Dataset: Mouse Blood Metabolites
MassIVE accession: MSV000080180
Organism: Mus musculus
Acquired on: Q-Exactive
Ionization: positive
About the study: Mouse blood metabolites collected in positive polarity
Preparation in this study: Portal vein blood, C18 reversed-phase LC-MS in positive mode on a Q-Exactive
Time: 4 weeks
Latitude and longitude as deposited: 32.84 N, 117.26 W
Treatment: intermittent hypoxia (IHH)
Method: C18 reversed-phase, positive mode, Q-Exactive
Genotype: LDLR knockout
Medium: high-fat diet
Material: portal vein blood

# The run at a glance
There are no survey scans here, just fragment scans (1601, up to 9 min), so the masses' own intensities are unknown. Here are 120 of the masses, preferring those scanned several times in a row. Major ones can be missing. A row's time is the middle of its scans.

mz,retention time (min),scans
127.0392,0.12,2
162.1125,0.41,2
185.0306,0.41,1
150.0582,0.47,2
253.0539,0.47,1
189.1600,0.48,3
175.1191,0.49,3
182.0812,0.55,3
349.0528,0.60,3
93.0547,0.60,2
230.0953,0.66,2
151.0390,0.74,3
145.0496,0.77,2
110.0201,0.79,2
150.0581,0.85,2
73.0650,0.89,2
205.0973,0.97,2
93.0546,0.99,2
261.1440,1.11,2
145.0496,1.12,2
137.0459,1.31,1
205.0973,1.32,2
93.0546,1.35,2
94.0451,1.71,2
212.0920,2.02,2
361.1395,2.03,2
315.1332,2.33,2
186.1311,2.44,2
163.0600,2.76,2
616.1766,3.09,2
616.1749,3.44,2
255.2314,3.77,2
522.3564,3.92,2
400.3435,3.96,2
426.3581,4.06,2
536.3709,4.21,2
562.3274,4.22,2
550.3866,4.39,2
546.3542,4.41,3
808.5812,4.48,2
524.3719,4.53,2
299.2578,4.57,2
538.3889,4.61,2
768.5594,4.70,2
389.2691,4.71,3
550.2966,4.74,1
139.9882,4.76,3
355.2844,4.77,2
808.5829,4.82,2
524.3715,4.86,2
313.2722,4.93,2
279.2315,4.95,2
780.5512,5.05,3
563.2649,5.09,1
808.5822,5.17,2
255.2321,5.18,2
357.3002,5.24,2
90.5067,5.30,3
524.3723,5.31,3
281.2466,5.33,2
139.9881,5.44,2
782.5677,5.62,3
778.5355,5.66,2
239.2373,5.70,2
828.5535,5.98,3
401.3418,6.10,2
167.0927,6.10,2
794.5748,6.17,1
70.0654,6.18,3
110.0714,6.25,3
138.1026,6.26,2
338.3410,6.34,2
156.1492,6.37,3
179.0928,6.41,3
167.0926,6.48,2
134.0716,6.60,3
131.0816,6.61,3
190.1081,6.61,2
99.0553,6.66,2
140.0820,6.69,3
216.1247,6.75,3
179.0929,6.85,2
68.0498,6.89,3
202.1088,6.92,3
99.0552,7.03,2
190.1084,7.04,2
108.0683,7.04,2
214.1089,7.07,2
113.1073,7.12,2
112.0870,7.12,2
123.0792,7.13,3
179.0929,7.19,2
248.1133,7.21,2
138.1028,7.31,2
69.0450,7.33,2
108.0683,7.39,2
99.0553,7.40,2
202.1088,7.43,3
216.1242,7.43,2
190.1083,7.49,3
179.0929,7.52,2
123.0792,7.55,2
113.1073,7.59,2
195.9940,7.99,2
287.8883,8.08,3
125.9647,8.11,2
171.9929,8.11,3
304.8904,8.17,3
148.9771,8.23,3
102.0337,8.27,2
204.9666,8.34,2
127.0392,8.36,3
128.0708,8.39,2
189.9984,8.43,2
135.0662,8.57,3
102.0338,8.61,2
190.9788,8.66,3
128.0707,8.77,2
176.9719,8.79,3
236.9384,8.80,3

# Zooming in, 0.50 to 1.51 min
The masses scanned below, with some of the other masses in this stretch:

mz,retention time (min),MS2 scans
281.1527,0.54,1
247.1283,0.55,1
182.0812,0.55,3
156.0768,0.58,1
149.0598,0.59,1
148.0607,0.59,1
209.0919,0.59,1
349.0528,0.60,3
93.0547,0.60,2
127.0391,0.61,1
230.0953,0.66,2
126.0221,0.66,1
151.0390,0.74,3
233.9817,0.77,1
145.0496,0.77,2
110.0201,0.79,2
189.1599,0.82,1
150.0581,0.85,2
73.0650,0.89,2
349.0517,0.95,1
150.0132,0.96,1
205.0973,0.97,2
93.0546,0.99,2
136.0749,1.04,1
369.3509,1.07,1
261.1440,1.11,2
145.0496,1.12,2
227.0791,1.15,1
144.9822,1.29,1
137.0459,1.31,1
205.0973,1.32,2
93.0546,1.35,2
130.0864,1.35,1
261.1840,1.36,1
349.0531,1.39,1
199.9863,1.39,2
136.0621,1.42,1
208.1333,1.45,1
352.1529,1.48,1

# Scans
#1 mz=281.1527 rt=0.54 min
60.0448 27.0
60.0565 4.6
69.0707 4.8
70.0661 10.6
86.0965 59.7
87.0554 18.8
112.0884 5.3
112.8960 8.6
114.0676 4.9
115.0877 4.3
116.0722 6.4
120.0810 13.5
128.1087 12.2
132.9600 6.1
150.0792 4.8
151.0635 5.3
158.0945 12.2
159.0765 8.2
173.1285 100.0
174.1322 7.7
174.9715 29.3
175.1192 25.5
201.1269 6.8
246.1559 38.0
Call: Low-mass fragments fit 120.0810 C8H10N+, 87.0554 C3H7N2O+, 86.0965 C5H12N+, 70.0661 C4H8N+, 60.0448 C2H6NO+. Tentative formulas, best first: C11H25N2O4S+ 0.14. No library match.

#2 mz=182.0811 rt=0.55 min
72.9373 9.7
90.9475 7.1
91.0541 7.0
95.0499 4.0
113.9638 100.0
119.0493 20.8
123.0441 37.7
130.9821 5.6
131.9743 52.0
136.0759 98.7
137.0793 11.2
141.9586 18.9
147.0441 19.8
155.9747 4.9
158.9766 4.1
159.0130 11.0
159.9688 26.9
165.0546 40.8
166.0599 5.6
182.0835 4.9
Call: The ion is C9H12NO3+. Some main peaks are unassigned, so the spectrum may be mixed.

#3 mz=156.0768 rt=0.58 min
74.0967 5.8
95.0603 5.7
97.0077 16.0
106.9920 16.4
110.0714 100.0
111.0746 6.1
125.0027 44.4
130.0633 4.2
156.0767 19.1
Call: Likely histidine, NC(Cc1c[nH]cn1)C(=O)O (C6H9N3O2, [M+H]+). Likely class: Carboxylic acids and derivatives.
Peak assignments:
95.0603 C5H7N2+ loss of CH3NO2
110.0714 C5H8N3+ histidine immonium
156.0767 C6H10N3O2+ (precursor)
Structure candidates for C6H9N3O2 [M+H]+, most likely first:
histidine, NC(Cc1c[nH]cn1)C(=O)O 0.76
other 0.24

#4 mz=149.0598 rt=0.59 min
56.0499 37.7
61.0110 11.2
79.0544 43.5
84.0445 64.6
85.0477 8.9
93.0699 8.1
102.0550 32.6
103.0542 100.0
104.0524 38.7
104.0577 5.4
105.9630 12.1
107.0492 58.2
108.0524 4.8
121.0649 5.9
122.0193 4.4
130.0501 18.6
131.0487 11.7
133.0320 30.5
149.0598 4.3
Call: Ion C9H9O2+, likely [M+H]+ of C9H8O2; structure open. Some main peaks are unassigned, so the spectrum may be mixed.

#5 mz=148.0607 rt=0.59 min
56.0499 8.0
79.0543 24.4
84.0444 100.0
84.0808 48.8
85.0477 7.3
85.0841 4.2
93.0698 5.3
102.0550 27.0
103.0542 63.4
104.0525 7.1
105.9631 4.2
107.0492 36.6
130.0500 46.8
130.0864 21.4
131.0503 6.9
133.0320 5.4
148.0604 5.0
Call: C5H9NO4, seen as [M+H]+; assigned to glutamic acid, NC(CCC(=O)O)C(=O)O.

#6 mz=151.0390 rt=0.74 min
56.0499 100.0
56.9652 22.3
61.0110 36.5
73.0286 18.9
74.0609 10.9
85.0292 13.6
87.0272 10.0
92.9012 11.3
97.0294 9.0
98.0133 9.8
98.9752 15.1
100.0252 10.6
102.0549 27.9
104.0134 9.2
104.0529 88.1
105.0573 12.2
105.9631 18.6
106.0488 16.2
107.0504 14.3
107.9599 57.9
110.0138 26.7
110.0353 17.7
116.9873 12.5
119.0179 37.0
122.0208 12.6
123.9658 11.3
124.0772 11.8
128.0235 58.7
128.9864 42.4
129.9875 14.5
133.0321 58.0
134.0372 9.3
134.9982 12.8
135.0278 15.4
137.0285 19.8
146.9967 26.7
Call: Best ion formula, uncertain: C8H7O3+. This scan alone may not settle the call. Some main peaks are unassigned, so the spectrum may be mixed.

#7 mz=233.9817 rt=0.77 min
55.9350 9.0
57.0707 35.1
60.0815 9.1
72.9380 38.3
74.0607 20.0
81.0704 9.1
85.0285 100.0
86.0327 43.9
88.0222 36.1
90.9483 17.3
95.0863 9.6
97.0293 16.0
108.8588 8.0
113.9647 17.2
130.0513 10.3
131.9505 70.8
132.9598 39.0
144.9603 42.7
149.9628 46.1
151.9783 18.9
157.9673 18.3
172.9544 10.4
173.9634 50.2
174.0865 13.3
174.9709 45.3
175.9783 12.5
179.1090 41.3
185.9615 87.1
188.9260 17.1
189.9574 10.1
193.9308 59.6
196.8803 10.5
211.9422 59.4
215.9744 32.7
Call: Low-mass fragments fit 97.0293 C5H5O2+, 85.0285 C4H5O2+. No confident formula. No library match.

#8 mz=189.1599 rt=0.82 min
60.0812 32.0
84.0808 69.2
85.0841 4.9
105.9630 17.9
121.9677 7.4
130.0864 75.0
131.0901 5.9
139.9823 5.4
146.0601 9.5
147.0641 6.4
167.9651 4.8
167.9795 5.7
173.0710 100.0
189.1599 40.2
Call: The ion is C9H21N2O2+.
Peak assignments:
60.0812 C3H10N+
84.0808 C5H10N+
130.0864 C6H12NO2+ loss of C3H9N
189.1599 C9H21N2O2+ (precursor)

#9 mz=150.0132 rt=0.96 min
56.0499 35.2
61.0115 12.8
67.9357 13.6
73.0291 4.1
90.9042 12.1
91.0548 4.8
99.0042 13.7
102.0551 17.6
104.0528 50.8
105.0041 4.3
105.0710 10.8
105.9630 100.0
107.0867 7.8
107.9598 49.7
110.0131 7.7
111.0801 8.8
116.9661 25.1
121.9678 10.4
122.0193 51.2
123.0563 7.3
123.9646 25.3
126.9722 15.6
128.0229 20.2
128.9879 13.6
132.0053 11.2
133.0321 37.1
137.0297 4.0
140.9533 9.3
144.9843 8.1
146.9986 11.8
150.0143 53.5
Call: Neutral losses: CO to 122.0193. No confident formula. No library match.

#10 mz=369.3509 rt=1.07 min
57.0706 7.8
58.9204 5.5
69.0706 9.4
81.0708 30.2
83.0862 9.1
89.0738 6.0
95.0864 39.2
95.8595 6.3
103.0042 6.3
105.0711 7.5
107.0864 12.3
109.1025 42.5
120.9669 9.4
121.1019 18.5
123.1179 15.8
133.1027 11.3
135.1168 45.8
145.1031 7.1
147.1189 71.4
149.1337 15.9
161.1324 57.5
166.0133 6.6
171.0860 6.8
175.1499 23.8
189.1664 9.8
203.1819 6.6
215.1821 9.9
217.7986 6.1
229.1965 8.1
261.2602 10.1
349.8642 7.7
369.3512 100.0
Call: The ion is C27H45+. Likely class: Steroids and steroid derivatives.
Peak assignments:
57.0706 C4H9+
69.0706 C5H9+
81.0708 C6H9+
83.0862 C6H11+
95.0864 C7H11+
105.0711 C8H9+
107.0864 C8H11+
109.1025 C8H13+
121.1019 C9H13+
123.1179 C9H15+
135.1168 C10H15+
149.1337 C11H17+
161.1324 C12H17+
229.1965 C17H25+
369.3512 C27H45+ (precursor)
Structure candidates, most likely first:
Cholestan-3-One, CC(C)CCCC(C)C1CCC2C3CCC4CC(=O)CCC4(C)C3CCC12C as [M+H-H2O]+ 0.18
5-beta-cholestan-3-beta,6-beta-diol, CC(C)CCCC(C)C1CCC2C3CC(O)C4CC(O)CCC4(C)C3CCC12C as [M+H-2H2O]+ 0.07
5beta-cholestane-3alpha,7alpha-diol, CC(C)CCCC(C)C1CCC2C3C(O)CC4CC(O)CCC4(C)C3CCC12C as [M+H-2H2O]+ 0.06
5alpha-Hydroxycholesterol, CC(C)CCCC(C)C1CCC2C3CCC4(O)CC(O)CCC4(C)C3CCC12C as [M+H-2H2O]+ 0.06
CC(C)CCCC(C)C1CCC2C3CCC4CC(O)CC(O)C4(C)C3CCC12C as [M+H-2H2O]+ 0.05
other 0.58

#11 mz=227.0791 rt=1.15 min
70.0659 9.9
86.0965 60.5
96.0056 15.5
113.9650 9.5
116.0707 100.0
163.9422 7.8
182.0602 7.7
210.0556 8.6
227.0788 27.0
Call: Tentatively Tryptophan, NC(Cc1c[nH]c2ccccc12)C(=O)O (C11H12N2O2, [M+Na]+).
Peak assignments:
70.0659 C4H8N+
96.0056 C2H3NNaO2+
116.0707 C5H10NO2+
227.0788 C11H12N2NaO2+ (precursor)
Structure candidates for C11H12N2O2 [M+Na]+, most likely first:
Tryptophan, NC(Cc1c[nH]c2ccccc12)C(=O)O 0.57
other 0.43

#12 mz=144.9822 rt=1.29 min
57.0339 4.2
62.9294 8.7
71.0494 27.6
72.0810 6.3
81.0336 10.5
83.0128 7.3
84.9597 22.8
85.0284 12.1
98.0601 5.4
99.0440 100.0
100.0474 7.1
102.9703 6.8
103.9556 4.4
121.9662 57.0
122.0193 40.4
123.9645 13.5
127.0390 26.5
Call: Likely inorganic or metal-containing ion. This scan alone may not settle the call.

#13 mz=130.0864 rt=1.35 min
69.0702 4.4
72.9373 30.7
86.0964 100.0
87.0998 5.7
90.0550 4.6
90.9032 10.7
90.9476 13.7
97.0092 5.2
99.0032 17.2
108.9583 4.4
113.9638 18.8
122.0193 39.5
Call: Ion C6H12NO2+, likely [M+H]+ of C6H11NO2; structure open. Some main peaks are unassigned, so the spectrum may be mixed.

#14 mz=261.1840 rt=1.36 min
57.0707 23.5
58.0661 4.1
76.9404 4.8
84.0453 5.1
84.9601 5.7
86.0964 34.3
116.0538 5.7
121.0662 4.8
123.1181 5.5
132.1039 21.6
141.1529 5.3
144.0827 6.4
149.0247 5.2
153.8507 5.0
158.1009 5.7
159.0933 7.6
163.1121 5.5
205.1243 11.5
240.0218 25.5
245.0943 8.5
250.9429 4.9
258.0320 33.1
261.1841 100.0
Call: Low-mass fragments fit 123.1181 C9H15+, 86.0964 C5H12N+, 58.0661 C3H8N+, 57.0707 C4H9+. No confident formula. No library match.

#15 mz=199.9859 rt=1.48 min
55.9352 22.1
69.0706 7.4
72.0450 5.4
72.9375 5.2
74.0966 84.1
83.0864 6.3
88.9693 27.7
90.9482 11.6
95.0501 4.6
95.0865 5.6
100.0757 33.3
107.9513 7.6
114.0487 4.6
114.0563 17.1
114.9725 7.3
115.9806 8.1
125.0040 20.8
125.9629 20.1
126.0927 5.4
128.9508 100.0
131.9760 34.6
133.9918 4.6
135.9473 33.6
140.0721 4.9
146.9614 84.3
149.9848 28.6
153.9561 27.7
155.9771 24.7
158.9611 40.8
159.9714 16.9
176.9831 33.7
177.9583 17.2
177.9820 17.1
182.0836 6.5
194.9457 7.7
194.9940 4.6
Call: No confident formula. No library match.

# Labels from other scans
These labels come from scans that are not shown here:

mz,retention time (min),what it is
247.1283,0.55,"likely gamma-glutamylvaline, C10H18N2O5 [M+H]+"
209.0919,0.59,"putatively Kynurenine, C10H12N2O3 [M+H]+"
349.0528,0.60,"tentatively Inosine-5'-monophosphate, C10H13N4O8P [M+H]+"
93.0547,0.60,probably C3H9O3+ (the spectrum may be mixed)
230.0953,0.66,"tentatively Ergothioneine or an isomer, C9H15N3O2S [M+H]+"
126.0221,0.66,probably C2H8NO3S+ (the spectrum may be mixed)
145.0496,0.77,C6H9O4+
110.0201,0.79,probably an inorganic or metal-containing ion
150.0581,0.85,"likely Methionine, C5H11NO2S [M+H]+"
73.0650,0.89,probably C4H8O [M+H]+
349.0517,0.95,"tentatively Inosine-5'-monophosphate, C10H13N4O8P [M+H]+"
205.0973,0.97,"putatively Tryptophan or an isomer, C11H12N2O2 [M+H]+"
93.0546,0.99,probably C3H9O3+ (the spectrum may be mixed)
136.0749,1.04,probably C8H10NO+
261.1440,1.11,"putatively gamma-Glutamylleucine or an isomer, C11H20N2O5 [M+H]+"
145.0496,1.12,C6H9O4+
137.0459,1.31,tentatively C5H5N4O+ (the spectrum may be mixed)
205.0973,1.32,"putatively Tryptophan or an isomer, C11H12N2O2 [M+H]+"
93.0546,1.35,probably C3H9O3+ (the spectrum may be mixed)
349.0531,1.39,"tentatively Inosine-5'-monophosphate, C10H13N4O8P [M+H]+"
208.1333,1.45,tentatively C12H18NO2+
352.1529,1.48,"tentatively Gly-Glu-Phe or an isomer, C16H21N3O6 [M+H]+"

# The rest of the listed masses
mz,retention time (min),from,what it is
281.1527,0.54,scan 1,not assigned
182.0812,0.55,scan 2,probably C9H12NO3+ (the spectrum may be mixed)
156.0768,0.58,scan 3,"likely histidine, C6H9N3O2 [M+H]+"
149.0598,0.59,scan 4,probably C9H8O2 [M+H]+ (the spectrum may be mixed)
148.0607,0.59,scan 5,"likely glutamic acid, C5H9NO4 [M+H]+"
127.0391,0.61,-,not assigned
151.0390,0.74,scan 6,tentatively C8H7O3+ (the spectrum may be mixed)
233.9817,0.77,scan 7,not assigned
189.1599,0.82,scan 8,C9H21N2O2+
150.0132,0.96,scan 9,not assigned
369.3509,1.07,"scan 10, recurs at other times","C27H45+ (perhaps background, or a peak's tail)"
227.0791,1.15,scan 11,"tentatively Tryptophan, C11H12N2O2 [M+Na]+"
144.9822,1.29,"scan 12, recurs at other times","probably an inorganic or metal-containing ion (perhaps background, or a peak's tail)"
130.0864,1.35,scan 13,probably C6H11NO2 [M+H]+ (the spectrum may be mixed)
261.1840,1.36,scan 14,not assigned
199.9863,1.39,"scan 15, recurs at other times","not assigned (perhaps background, or a peak's tail)"
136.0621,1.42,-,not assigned